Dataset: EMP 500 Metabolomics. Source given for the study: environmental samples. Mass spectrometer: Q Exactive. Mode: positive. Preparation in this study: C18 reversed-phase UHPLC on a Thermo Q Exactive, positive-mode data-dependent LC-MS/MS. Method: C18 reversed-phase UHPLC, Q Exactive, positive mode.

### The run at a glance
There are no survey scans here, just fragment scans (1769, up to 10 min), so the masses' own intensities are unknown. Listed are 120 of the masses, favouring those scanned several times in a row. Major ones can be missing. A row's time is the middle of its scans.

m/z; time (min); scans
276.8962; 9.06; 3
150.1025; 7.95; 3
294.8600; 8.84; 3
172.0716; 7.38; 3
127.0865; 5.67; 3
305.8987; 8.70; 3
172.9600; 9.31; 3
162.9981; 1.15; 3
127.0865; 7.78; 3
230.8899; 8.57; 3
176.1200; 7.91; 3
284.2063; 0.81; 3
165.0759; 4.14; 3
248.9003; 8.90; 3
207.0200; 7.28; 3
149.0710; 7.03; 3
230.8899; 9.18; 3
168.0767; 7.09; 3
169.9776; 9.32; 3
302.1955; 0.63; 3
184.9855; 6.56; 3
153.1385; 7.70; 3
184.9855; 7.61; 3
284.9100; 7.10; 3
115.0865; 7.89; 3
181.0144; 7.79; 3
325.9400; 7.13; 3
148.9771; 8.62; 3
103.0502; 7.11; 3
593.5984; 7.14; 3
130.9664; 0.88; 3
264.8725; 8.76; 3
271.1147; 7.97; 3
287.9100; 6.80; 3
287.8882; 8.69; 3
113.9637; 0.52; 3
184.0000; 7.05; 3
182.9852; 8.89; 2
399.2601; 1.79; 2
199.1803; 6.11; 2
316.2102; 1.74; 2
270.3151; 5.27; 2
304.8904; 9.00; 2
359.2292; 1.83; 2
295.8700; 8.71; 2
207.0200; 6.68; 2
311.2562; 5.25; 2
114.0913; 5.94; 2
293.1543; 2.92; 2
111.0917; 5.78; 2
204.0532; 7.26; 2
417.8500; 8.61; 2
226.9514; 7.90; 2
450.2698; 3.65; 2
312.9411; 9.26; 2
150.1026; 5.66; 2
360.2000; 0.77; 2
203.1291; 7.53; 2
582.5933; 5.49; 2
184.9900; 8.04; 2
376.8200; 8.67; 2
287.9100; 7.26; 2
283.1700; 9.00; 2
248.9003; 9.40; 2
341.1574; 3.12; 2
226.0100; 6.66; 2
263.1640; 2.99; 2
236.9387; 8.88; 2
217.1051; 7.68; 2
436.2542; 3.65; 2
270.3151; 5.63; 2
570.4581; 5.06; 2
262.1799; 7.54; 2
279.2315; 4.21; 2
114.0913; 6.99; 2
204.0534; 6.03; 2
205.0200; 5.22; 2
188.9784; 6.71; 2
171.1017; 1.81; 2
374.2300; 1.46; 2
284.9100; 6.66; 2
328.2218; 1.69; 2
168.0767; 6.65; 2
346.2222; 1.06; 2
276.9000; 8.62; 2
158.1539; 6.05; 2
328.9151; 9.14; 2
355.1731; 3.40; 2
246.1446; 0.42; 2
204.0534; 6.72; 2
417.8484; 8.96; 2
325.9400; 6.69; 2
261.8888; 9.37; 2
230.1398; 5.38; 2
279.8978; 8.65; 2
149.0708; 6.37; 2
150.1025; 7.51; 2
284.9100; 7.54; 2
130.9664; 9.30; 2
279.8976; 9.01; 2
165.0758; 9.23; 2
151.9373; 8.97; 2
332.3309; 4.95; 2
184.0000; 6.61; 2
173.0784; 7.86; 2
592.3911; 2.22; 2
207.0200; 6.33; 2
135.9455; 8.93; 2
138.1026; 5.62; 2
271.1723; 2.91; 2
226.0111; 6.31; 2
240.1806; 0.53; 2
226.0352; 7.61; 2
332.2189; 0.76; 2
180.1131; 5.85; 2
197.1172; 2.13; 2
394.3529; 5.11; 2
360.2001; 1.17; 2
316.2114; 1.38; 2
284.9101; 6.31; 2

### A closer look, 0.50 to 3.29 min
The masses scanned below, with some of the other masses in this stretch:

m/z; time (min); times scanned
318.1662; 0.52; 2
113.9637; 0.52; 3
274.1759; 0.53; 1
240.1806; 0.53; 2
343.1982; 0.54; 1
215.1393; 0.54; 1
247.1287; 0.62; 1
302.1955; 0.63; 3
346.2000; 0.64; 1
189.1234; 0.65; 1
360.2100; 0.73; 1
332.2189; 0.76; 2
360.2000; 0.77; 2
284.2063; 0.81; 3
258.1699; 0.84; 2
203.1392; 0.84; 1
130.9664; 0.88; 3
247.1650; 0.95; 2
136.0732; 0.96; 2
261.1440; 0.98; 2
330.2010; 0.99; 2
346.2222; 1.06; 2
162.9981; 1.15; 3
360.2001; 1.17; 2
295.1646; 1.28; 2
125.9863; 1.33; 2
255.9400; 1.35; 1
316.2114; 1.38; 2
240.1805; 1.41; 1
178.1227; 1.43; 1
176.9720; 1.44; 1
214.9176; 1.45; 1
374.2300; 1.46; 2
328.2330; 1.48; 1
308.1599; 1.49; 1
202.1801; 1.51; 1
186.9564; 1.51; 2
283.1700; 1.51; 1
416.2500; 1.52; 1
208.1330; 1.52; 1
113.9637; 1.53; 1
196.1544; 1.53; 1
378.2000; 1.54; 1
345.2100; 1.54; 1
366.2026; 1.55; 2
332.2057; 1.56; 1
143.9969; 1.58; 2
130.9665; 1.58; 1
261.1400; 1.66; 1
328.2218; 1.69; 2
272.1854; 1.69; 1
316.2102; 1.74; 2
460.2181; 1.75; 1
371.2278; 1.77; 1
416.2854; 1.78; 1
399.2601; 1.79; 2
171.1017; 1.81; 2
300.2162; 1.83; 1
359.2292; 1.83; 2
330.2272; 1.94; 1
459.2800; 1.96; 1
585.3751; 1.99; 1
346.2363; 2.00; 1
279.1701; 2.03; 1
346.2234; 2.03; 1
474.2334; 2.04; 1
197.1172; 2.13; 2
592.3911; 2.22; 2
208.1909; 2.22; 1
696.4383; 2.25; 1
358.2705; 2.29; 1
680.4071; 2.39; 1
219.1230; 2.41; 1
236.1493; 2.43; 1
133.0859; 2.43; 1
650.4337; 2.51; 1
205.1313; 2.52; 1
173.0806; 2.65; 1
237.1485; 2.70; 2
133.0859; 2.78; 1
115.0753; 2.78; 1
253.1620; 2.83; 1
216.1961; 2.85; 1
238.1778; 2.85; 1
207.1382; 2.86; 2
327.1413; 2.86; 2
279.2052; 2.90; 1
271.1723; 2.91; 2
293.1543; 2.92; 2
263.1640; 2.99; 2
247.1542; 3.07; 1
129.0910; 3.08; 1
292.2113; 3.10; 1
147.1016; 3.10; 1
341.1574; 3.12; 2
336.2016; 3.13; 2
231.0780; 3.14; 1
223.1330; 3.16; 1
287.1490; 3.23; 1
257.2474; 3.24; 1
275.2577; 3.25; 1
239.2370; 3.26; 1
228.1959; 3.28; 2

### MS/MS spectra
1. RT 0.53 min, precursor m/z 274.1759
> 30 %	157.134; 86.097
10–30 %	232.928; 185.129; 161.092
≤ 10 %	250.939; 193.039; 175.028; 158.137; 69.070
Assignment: Ion C12H24N3O4+, likely [M+H]+ of C12H23N3O4; structure open. Estimated probability 0.99. Likely class: Polypeptides.
Fragment ions:
185.129: C9H17N2O2+ loss of C3H7NO2
161.092: C6H13N2O3+ loss of C6H11NO
157.134: C8H17N2O+ loss of C4H7NO3
86.097: C5H12N+ loss of C7H12N2O4
Possible structures for C12H23N3O4 [M+H]+ (probability):
Leu-Ala-Ala, CC(C)CC(N)C(=O)NC(C)C(=O)NC(C)C(=O)O: 0.27
Ile-Ala-Ala, CCC(C)C(N)C(=O)NC(C)C(=O)NC(C)C(=O)O: 0.11
Ala-Ile-Ala, CCC(C)C(NC(=O)C(C)N)C(=O)NC(C)C(=O)O: 0.06
Ala-Leu-Ala, CC(C)CC(NC(=O)C(C)N)C(=O)NC(C)C(=O)O: 0.04
none of these: 0.52

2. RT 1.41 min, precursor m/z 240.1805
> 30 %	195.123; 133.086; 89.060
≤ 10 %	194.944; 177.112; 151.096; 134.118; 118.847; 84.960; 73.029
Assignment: [M+NH4]+ of C10H22O5; best candidate, uncertain: 3,6,9,12-Tetraoxatetradecan-1-ol, CCOCCOCCOCCOCCO. Estimated probability 0.53. Likely class: Organooxygen compounds.
Fragment ions:
195.123: C8H19O5+ loss of C2H7N
177.112: C8H17O4+
151.096: C6H15O4+ loss of C4H11NO
89.060: C4H9O2+
73.029: C3H5O2+
Possible structures for C10H22O5 [M+NH4]+ (probability):
3,6,9,12-Tetraoxatetradecan-1-ol, CCOCCOCCOCCOCCO: 0.53
none of these: 0.47

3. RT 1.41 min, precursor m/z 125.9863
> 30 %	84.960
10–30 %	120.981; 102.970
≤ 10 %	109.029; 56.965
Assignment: Likely calcium adduct ion: CaC3H4NO2+. Estimated probability 0.65.

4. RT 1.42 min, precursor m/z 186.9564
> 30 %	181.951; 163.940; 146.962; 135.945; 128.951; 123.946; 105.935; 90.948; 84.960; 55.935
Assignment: Likely inorganic or metal-containing ion. Estimated probability 0.80.

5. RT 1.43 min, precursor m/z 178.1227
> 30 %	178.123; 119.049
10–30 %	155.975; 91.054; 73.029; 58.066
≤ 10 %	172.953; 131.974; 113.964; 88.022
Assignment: [M]+ of C11H16NO; best candidate, uncertain: trimethyl(phenacyl)azanium, C[N+](C)(C)CC(=O)c1ccccc1. Estimated probability 0.55.
Fragment ions:
178.123: C11H16NO+ precursor
119.049: C8H7O+ loss of C3H9N
91.054: C7H7+ loss of C4H9NO
58.066: C3H8N+ loss of C8H8O
Possible structures for C11H16NO [M]+ (probability):
trimethyl(phenacyl)azanium, C[N+](C)(C)CC(=O)c1ccccc1: 0.55
none of these: 0.45

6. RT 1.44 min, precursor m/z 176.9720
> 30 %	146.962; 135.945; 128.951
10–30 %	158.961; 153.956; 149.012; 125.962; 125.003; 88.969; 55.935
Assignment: Likely inorganic or metal-containing ion. Estimated probability 0.80.

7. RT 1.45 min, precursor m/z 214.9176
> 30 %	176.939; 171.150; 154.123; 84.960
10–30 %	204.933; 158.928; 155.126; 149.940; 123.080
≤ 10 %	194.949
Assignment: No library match. No confident formula.

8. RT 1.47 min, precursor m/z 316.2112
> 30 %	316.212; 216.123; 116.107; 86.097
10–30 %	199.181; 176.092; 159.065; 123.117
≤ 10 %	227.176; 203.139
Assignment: [M+H]+ of C16H29NO5; best candidate, uncertain: COC(=O)CCC(=O)OCCN1C(C)(C)CC(O)CC1(C)C. Estimated probability 0.64.
Fragment ions:
316.212: C16H30NO5+ precursor
216.123: C10H18NO4+ loss of C6H12O
176.092: C7H14NO4+ loss of C9H16O
159.065: C7H11O4+ loss of C9H19NO
123.117: C9H15+ loss of C7H15NO5
116.107: C6H14NO+
86.097: C5H12N+
Possible structures for C16H29NO5 [M+H]+ (probability):
COC(=O)CCC(=O)OCCN1C(C)(C)CC(O)CC1(C)C: 0.64
C=C(CC(=O)OC)OOCCN1C(C)(C)CC(O)CC1(C)C: 0.07
COC(=O)CCC(=O)OCCN1C(C)(C)CCC(O)C1(C)C: 0.03
none of these: 0.26

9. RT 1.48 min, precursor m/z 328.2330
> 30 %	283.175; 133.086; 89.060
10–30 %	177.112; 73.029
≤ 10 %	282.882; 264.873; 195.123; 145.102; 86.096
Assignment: [M+NH4]+ of C14H30O7; best candidate, uncertain: CCOCCOCCOCCOCCOCCOCCO. Estimated probability 0.62. Likely class: Organooxygen compounds.
Fragment ions:
283.175: C12H27O7+ loss of C2H7N
195.123: C8H19O5+ loss of C6H15NO2
177.112: C8H17O4+
133.086: C6H13O3+
89.060: C4H9O2+
73.029: C3H5O2+
Possible structures for C14H30O7 [M+NH4]+ (probability):
CCOCCOCCOCCOCCOCCOCCO: 0.62
none of these: 0.38

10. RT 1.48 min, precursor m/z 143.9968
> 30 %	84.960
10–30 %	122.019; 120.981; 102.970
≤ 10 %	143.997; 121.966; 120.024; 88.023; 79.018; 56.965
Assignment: Likely inorganic or metal-containing ion. Estimated probability 0.80.

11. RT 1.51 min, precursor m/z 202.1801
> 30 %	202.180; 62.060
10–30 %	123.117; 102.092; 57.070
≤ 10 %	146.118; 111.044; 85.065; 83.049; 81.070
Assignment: Likely 4-Hydroxy-1-(2-hydroxyethyl)-2,2,6,6-tetramethylpiperidine, CC1(C)CC(O)CC(C)(C)N1CCO (C11H23NO2, [M+H]+). Estimated probability 0.85.
Fragment ions:
202.180: C11H24NO2+ precursor
146.118: C7H16NO2+ loss of C4H8
123.117: C9H15+
102.092: C5H12NO+ loss of C6H12O
85.065: C5H9O+ loss of C6H15NO
83.049: C5H7O+
81.070: C6H9+
62.060: C2H8NO+ loss of C9H16O
57.070: C4H9+ loss of C7H15NO2
Possible structures for C11H23NO2 [M+H]+ (probability):
4-Hydroxy-1-(2-hydroxyethyl)-2,2,6,6-tetramethylpiperidine, CC1(C)CC(O)CC(C)(C)N1CCO: 0.85
none of these: 0.15

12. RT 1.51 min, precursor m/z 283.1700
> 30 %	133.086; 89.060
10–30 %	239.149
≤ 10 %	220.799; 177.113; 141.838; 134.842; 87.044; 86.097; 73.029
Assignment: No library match. No confident formula. Fragments with one fitting formula: 133.086 C6H13O3+, 89.060 C4H9O2+. Often a marker: 133.086 (polyethylene glycol unit), 89.060 (polyethylene glycol unit); isomers are possible.

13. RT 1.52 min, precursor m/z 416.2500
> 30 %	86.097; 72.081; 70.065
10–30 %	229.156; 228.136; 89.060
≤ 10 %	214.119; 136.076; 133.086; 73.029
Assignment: Ion C18H34N5O6+, likely [M+H]+ of C18H33N5O6; structure open. A better scan would help confirm this. Estimated probability 0.91.
Fragment ions:
229.156: C11H21N2O3+ loss of C7H13N3O3
214.119: C9H16N3O3+
136.076: C8H10NO+
133.086: C6H13O3+
89.060: C4H9O2+
86.097: C5H12N+
73.029: C3H5O2+
72.081: C4H10N+
70.065: C4H8N+

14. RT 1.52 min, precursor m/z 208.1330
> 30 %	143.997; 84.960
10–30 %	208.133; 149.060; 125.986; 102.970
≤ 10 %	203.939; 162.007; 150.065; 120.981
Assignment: Ion formula probably C12H18NO2+. Some main peaks are unassigned, so the spectrum may be mixed.

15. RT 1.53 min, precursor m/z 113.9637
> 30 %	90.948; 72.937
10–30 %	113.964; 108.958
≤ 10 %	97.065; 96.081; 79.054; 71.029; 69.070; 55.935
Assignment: Likely iron adduct ion: FeC2H4NO+. Estimated probability 0.97.

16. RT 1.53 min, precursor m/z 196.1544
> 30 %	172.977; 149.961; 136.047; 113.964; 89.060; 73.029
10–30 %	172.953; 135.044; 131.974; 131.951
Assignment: Ion C8H22NO4+, likely [M+NH4]+ of C8H18O4; structure open. Some main peaks are unassigned, so the spectrum may be mixed.

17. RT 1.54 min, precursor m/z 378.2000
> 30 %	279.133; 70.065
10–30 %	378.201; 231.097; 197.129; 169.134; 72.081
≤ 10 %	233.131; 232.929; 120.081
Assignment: [M+H]+ of C19H27N3O5; a weak lead is Val-Pro-Tyr, CC(C)C(N)C(=O)N1CCCC1C(=O)NC(Cc1ccc(O)cc1)C(=O)O or something close to it. Estimated probability 0.67. Likely class: Carboxylic acids and derivatives.
Fragment ions:
378.201: C19H28N3O5+ precursor
279.133: C14H19N2O4+ loss of C5H9NO
231.097: C9H15N2O5+ loss of C10H13N
197.129: C10H17N2O2+ loss of C9H11NO3
169.134: C9H17N2O+
120.081: C8H10N+
72.081: C4H10N+
70.065: C4H8N+

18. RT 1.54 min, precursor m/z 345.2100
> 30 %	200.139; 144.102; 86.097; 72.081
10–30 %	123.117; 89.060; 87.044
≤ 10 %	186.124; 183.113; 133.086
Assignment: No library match. No confident formula. Fragments with one fitting formula: 144.102 C7H14NO2+, 123.117 C9H15+, 89.060 C4H9O2+, 87.044 C4H7O2+, 86.097 C5H12N+, 72.081 C4H10N+. Often a marker: 89.060 (polyethylene glycol unit), 86.097 (leucine or isoleucine immonium); isomers are possible.

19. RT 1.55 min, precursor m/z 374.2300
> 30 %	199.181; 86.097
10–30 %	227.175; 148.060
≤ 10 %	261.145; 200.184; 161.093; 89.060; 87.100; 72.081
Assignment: [M+H]+ of C17H31N3O6; a weak lead is Ile-Ile-Glu, CCC(C)C(N)C(=O)NC(C(=O)NC(CCC(=O)O)C(=O)O)C(C)CC or something close to it. Estimated probability 0.51.
Fragment ions:
261.145: C11H21N2O5+ loss of C6H11NO
227.175: C12H23N2O2+ loss of C5H9NO4
199.181: C11H23N2O+ loss of C6H9NO5
161.093: C6H13N2O3+
148.060: C5H10NO4+
86.097: C5H12N+
72.081: C4H10N+
Possible structures for C17H31N3O6 [M+H]+ (probability):
Ile-Ile-Glu, CCC(C)C(N)C(=O)NC(C(=O)NC(CCC(=O)O)C(=O)O)C(C)CC: 0.16
Leu-Leu-Glu, CC(C)CC(N)C(=O)NC(CC(C)C)C(=O)NC(CCC(=O)O)C(=O)O: 0.10
Ile-Leu-Glu, CCC(C)C(N)C(=O)NC(CC(C)C)C(=O)NC(CCC(=O)O)C(=O)O: 0.07
Leu-Ile-Glu, CCC(C)C(NC(=O)C(N)CC(C)C)C(=O)NC(CCC(=O)O)C(=O)O: 0.05
none of these: 0.62

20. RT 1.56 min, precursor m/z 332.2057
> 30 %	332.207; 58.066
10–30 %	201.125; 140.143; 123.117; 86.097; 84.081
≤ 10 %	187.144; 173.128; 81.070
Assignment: Ion formula probably C16H30NO6+. A better scan would help confirm this. Estimated probability 0.56.
Fragment ions:
332.207: C16H30NO6+ precursor
140.143: C9H18N+ loss of C7H12O6
123.117: C9H15+
86.097: C5H12N+
84.081: C5H10N+
81.070: C6H9+
58.066: C3H8N+

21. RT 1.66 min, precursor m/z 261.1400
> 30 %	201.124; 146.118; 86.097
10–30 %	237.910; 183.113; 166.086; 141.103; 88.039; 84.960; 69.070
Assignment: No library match. No confident formula. Fragments with one fitting formula: 146.118 C7H16NO2+, 141.103 C7H13N2O+, 88.039 C3H6NO2+, 86.097 C5H12N+, 69.070 C5H9+. Often a marker: 86.097 (leucine or isoleucine immonium); isomers are possible.

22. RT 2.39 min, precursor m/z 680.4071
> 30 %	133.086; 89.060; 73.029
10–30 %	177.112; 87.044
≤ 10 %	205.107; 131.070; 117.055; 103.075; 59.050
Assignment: Ion C29H62NO16+, likely [M+NH4]+ of C29H58O16; structure open. Estimated probability 0.91. Likely class: Carboxylic acids and derivatives.
Fragment ions:
205.107: C9H17O5+
177.112: C8H17O4+
133.086: C6H13O3+
131.070: C6H11O3+
117.055: C5H9O3+
103.075: C5H11O2+
89.060: C4H9O2+
87.044: C4H7O2+
73.029: C3H5O2+
59.050: C3H7O+
Possible structures for C29H58O16 [M+NH4]+ (probability):
O=COCCOCCOCCOCCOCCOCCOCCOCCOCCOCCOCCOCCOCCOCCO (in silico): 0.18
O=C(O)CCOCCOCCOCCOCCOCCOCCOCCOCCOCCOCCOCCOCCOCCO: 0.07
COC(=O)COCCOCCOCCOCCOCCOCCOCCOCCOCCOCCOCCOCCOCCO: 0.04
none of these: 0.71

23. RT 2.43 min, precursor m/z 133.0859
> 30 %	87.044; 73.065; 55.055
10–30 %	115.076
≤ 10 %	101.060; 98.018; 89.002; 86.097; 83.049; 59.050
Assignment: Composition C6H13O3+; not identified further. Estimated probability 1.00.
Fragment ions:
115.076: C6H11O2+ loss of H2O
101.060: C5H9O2+ loss of CH4O
87.044: C4H7O2+ loss of C2H6O
83.049: C5H7O+
73.065: C4H9O+ loss of C2H4O2
59.050: C3H7O+ loss of C3H6O2
55.055: C4H7+ loss of C2H6O3

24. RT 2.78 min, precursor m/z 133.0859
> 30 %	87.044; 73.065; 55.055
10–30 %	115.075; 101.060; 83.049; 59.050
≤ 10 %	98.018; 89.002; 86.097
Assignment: Composition C6H13O3+; not identified further. Estimated probability 1.00.
Fragment ions:
115.075: C6H11O2+ loss of H2O
101.060: C5H9O2+ loss of CH4O
87.044: C4H7O2+ loss of C2H6O
83.049: C5H7O+
73.065: C4H9O+ loss of C2H4O2
59.050: C3H7O+ loss of C3H6O2
55.055: C4H7+ loss of C2H6O3

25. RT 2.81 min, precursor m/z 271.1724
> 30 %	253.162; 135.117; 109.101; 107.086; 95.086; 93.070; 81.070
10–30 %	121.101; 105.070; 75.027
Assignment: Composition C15H27O2S+; not identified further. Estimated probability 0.93.
Fragment ions:
253.162: C15H25OS+ loss of H2O
135.117: C10H15+ loss of C5H12O2S
121.101: C9H13+ loss of C6H14O2S
109.101: C8H13+ loss of C7H14O2S
107.086: C8H11+ loss of C7H16O2S
105.070: C8H9+
95.086: C7H11+ loss of C8H16O2S
93.070: C7H9+ loss of C8H18O2S
81.070: C6H9+ loss of C9H18O2S
75.027: C3H7S+ loss of C12H20O2

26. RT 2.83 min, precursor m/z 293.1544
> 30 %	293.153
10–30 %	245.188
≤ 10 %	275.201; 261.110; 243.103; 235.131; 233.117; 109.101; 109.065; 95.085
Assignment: Ion C15H26NaO2S+, likely [M+Na]+ of C15H26O2S; structure open. Another ion of the same compound would help confirm this. Estimated probability 0.77.
Fragment ions:
293.153: C15H26NaO2S+ precursor
245.188: C15H26NaO+ loss of OS
109.101: C8H13+ loss of C7H13NaO2S
109.065: C7H9O+ loss of C8H17NaOS
95.085: C7H11+ loss of C8H15NaO2S

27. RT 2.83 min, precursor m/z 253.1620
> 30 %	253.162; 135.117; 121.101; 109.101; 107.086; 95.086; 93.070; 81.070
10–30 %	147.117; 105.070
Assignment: Ion formula probably C15H25OS+. Estimated probability 0.89.
Fragment ions:
253.162: C15H25OS+ precursor
147.117: C11H15+ loss of C4H10OS
135.117: C10H15+ loss of C5H10OS
121.101: C9H13+ loss of C6H12OS
109.101: C8H13+ loss of C7H12OS
107.086: C8H11+ loss of C7H14OS
105.070: C8H9+ loss of C7H16OS
95.086: C7H11+ loss of C8H14OS
93.070: C7H9+ loss of C8H16OS
81.070: C6H9+ loss of C9H16OS

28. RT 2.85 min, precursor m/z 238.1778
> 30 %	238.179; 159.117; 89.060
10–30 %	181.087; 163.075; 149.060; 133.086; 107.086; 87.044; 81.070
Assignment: Composition C12H25NNaO2+; not identified further. Another ion of the same compound would help confirm this. Estimated probability 0.98.
Fragment ions:
238.179: C12H25NNaO2+ precursor
107.086: C8H11+
87.044: C4H7O2+ loss of C8H18NNa
81.070: C6H9+

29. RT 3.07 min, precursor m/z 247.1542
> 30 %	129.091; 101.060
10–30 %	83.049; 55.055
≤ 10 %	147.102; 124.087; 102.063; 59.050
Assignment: Composition C12H23O5+; not identified further. Estimated probability 0.98.
Fragment ions:
129.091: C7H13O2+ loss of C5H10O3
101.060: C5H9O2+ loss of C7H14O3
83.049: C5H7O+ loss of C7H16O4
55.055: C4H7+ loss of C8H16O5
Possible structures for C12H22O5 [M+H]+ (probability):
CCOC(=O)CCCCOC(=O)CCCCO (in silico): 0.11
O=C(O)CCCCCCOC(=O)CCCCO (in silico): 0.04
none of these: 0.85

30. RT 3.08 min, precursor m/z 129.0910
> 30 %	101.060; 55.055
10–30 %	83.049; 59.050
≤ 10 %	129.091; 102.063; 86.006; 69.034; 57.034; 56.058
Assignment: Composition C7H13O2+; not identified further. Estimated probability 1.00.
Fragment ions:
129.091: C7H13O2+ precursor
101.060: C5H9O2+ loss of C2H4
83.049: C5H7O+ loss of C2H6O
59.050: C3H7O+ loss of C4H6O
55.055: C4H7+ loss of C3H6O2
Possible structures for C7H12O2 [M+H]+ (probability):
Ethyl 4-pentenoate, C=CCCC(=O)OCC: 0.16
Ethyl 2-methylbut-2-enoate, CC=C(C)C(=O)OCC: 0.04
none of these: 0.80

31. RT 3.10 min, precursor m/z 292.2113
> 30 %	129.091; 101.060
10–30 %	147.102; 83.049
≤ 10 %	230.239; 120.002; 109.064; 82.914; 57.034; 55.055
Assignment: Ion formula probably C14H30NO5+. Estimated probability 0.71.
Fragment ions:
147.102: C7H15O3+ loss of C7H15NO2
129.091: C7H13O2+ loss of C7H17NO3
109.064: C7H9O+
101.060: C5H9O2+ loss of C9H21NO3
83.049: C5H7O+
57.034: C3H5O+
55.055: C4H7+

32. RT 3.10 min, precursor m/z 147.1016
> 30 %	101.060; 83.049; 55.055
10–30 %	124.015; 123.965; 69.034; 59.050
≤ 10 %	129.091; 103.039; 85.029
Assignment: Composition C7H15O3+; not identified further. Estimated probability 1.00.
Fragment ions:
129.091: C7H13O2+ loss of H2O
103.039: C4H7O3+ loss of C3H8
101.060: C5H9O2+ loss of C2H6O
85.029: C4H5O2+
83.049: C5H7O+
69.034: C4H5O+
59.050: C3H7O+ loss of C4H8O2
55.055: C4H7+ loss of C3H8O3

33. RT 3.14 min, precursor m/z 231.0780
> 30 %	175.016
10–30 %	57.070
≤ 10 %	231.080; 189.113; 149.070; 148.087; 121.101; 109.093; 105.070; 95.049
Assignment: Ion C10H16O4P+, likely [M+H]+ of C10H15O4P; structure open. Estimated probability 0.91.
Fragment ions:
231.080: C10H16O4P+ precursor
175.016: C6H8O4P+ loss of C4H8
121.101: C9H13+ loss of CH3O4P
105.070: C8H9+ loss of C2H7O4P
95.049: C6H7O+ loss of C4H9O3P
57.070: C4H9+ loss of C6H7O4P
Possible structures for C10H15O4P [M+H]+ (probability):
(4-tert-butylphenyl) dihydrogen phosphate, CC(C)(C)c1ccc(OP(=O)(O)O)cc1: 0.10
none of these: 0.90

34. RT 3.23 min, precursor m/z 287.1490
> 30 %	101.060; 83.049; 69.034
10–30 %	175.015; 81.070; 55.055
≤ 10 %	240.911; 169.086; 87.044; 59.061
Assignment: Composition C14H23O6+; not identified further. Estimated probability 0.99.
Fragment ions:
169.086: C9H13O3+ loss of C5H10O3
101.060: C5H9O2+ loss of C9H14O4
87.044: C4H7O2+
83.049: C5H7O+
81.070: C6H9+
69.034: C4H5O+
55.055: C4H7+

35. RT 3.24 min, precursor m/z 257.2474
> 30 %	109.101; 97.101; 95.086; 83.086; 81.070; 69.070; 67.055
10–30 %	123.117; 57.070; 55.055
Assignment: Composition C16H33O2+; not identified further. Estimated probability 1.00. Likely class: Fatty Acyls.
Fragment ions:
123.117: C9H15+
109.101: C8H13+
97.101: C7H13+ loss of C9H20O2
95.086: C7H11+
83.086: C6H11+ loss of C10H22O2
81.070: C6H9+
69.070: C5H9+ loss of C11H24O2
67.055: C5H7+
57.070: C4H9+
55.055: C4H7+
Possible structures for C16H32O2 [M+H]+ (probability):
16-hydroxyhexadecan-2-one, CC(=O)CCCCCCCCCCCCCCO: 0.09
OCCCCCCC=CCCCCCCCCO (in silico): 0.08
none of these: 0.83

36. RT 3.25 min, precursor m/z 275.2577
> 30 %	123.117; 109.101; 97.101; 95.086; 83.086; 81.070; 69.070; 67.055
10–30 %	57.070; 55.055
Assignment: Ion C16H35O3+, likely [M+H]+ of C16H34O3; structure open. Estimated probability 0.95.
Fragment ions:
123.117: C9H15+
109.101: C8H13+
97.101: C7H13+
95.086: C7H11+
83.086: C6H11+
81.070: C6H9+
69.070: C5H9+
67.055: C5H7+
57.070: C4H9+
55.055: C4H7+

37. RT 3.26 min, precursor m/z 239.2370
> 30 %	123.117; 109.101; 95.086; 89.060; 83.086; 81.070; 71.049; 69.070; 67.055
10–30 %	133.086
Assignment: Elutes with scan 36, and the two masses fit one molecule, C16H34O3, as [M+H]+ there and [M+H-2H2O]+ here. So this ion is probably C16H31O+.
Fragment ions:
123.117: C9H15+ loss of C7H16O
109.101: C8H13+ loss of C8H18O
95.086: C7H11+ loss of C9H20O
83.086: C6H11+ loss of C10H20O
81.070: C6H9+ loss of C10H22O
71.049: C4H7O+ loss of C12H24
69.070: C5H9+ loss of C11H22O
67.055: C5H7+ loss of C11H24O

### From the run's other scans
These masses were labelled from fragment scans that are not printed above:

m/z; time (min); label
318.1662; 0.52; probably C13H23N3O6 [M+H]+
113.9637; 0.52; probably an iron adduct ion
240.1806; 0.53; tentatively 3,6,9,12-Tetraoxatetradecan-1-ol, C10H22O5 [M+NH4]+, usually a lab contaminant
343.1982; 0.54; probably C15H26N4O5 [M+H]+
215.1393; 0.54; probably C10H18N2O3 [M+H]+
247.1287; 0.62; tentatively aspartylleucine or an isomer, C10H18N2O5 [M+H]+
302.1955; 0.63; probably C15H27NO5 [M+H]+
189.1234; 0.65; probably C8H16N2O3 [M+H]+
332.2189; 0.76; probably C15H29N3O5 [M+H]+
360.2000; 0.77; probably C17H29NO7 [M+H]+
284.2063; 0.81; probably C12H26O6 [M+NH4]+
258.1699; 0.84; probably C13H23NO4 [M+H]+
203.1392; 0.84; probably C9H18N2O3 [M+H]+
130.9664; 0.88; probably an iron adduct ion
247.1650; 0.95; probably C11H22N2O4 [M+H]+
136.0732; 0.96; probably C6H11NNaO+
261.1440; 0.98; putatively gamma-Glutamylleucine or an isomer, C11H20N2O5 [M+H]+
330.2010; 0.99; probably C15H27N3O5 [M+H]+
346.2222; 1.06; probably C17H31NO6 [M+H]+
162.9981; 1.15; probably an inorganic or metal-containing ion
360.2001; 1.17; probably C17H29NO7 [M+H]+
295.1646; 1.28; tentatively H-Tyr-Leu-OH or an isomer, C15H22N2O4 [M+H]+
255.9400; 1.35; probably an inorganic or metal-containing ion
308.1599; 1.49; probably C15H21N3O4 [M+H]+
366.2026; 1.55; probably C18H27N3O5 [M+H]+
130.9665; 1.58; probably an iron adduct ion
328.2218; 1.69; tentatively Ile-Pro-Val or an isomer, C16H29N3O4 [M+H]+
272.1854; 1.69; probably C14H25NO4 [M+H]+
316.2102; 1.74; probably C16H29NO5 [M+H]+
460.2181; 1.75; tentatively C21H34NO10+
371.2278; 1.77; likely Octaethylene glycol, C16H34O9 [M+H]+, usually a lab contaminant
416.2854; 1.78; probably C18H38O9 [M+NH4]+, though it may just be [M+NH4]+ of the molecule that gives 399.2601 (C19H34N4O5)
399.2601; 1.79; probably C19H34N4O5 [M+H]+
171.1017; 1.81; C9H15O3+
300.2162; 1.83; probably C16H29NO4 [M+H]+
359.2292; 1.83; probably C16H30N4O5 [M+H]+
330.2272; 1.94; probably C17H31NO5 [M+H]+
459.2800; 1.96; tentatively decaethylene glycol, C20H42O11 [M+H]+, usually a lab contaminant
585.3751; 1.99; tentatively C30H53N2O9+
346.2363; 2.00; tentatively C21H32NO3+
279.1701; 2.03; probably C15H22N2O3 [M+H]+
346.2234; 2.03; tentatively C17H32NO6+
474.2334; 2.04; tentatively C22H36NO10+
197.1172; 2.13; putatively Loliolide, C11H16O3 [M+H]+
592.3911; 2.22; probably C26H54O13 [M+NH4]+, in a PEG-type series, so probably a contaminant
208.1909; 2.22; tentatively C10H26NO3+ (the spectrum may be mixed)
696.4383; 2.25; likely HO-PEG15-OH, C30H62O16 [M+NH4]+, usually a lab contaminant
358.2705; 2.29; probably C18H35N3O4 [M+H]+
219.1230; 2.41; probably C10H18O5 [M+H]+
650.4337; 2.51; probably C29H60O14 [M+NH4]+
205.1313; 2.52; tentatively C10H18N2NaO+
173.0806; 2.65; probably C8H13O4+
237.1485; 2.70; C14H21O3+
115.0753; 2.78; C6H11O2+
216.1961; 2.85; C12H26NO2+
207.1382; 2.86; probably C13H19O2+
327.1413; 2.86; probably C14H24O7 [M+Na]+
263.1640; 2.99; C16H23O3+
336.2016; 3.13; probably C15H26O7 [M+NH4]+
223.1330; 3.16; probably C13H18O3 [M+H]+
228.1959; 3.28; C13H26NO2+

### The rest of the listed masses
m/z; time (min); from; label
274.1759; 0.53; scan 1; probably C12H23N3O4 [M+H]+
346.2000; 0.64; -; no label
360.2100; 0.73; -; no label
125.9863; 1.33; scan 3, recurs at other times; probably a calcium adduct ion (perhaps background, or a peak's tail)
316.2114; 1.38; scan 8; tentatively COC(=O)CCC(=O)OCCN1C(C)(C)CC(O)CC1(C)C, C16H29NO5 [M+H]+, usually a lab contaminant
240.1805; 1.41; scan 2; tentatively 3,6,9,12-Tetraoxatetradecan-1-ol, C10H22O5 [M+NH4]+, usually a lab contaminant
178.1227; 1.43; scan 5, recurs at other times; tentatively trimethyl(phenacyl)azanium, C11H16NO [M]+ (perhaps background, or a peak's tail)
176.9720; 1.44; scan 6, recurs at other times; probably an inorganic or metal-containing ion (perhaps background, or a peak's tail)
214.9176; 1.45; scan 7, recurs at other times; no label (perhaps background, or a peak's tail)
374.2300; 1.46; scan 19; tentatively Ile-Ile-Glu or an isomer, C17H31N3O6 [M+H]+
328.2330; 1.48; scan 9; tentatively CCOCCOCCOCCOCCOCCOCCO, C14H30O7 [M+NH4]+, usually a lab contaminant
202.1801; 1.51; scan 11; likely 4-Hydroxy-1-(2-hydroxyethyl)-2,2,6,6-tetramethylpiperidine, C11H23NO2 [M+H]+, usually a lab contaminant
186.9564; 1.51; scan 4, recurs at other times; probably an inorganic or metal-containing ion (perhaps background, or a peak's tail)
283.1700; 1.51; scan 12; no label
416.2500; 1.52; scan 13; probably C18H33N5O6 [M+H]+
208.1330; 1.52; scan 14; tentatively C12H18NO2+ (the spectrum may be mixed)
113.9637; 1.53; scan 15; probably an iron adduct ion
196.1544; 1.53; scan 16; probably C8H18O4 [M+NH4]+ (the spectrum may be mixed)
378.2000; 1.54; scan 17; tentatively Val-Pro-Tyr or an isomer, C19H27N3O5 [M+H]+
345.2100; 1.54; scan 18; no label
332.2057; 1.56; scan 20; tentatively C16H30NO6+
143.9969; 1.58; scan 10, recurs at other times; probably an inorganic or metal-containing ion (perhaps background, or a peak's tail)
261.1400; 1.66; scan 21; no label
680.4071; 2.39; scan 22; probably C29H58O16 [M+NH4]+
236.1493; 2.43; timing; probably [M+NH4]+ of the molecule that gives 219.1230 (C10H18O5)
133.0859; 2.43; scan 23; C6H13O3+
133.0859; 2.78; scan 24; C6H13O3+
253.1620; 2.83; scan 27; tentatively C15H25OS+
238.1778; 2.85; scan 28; probably C12H25NNaO2+
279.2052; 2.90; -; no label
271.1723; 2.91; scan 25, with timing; probably [M+H]+ of the molecule that gives 293.1543 (C15H26O2S)
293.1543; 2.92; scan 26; probably C15H26O2S [M+Na]+
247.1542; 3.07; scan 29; C12H23O5+
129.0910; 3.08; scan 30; C7H13O2+
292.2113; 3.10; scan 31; tentatively C14H30NO5+
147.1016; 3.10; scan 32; C7H15O3+
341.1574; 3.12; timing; probably [M+Na]+ of the molecule that gives 336.2016 (C15H26O7)
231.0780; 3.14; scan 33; probably C10H15O4P [M+H]+
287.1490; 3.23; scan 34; C14H23O6+
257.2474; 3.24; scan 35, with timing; probably [M+H-H2O]+ of the molecule that gives 275.2577 (C16H34O3)
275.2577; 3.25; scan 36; probably C16H34O3 [M+H]+
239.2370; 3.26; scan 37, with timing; probably [M+H-2H2O]+ of the molecule that gives 275.2577 (C16H34O3)

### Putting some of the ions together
- At 2.41 min, 2 masses probably come from one molecule, C10H18O5: 219.1230 [M+H]+ and 236.1493 [M+NH4]+.
- At 2.92 min, 2 masses probably come from one molecule, C15H26O2S: 293.1543 [M+Na]+ and 271.1723 [M+H]+.
- At 3.13 min, 2 masses probably come from one molecule, C15H26O7: 336.2016 [M+NH4]+ and 341.1574 [M+Na]+.
- At 3.25 min, 3 masses probably come from one molecule, C16H34O3: 275.2577 [M+H]+, 257.2474 [M+H-H2O]+ and 239.2370 [M+H-2H2O]+.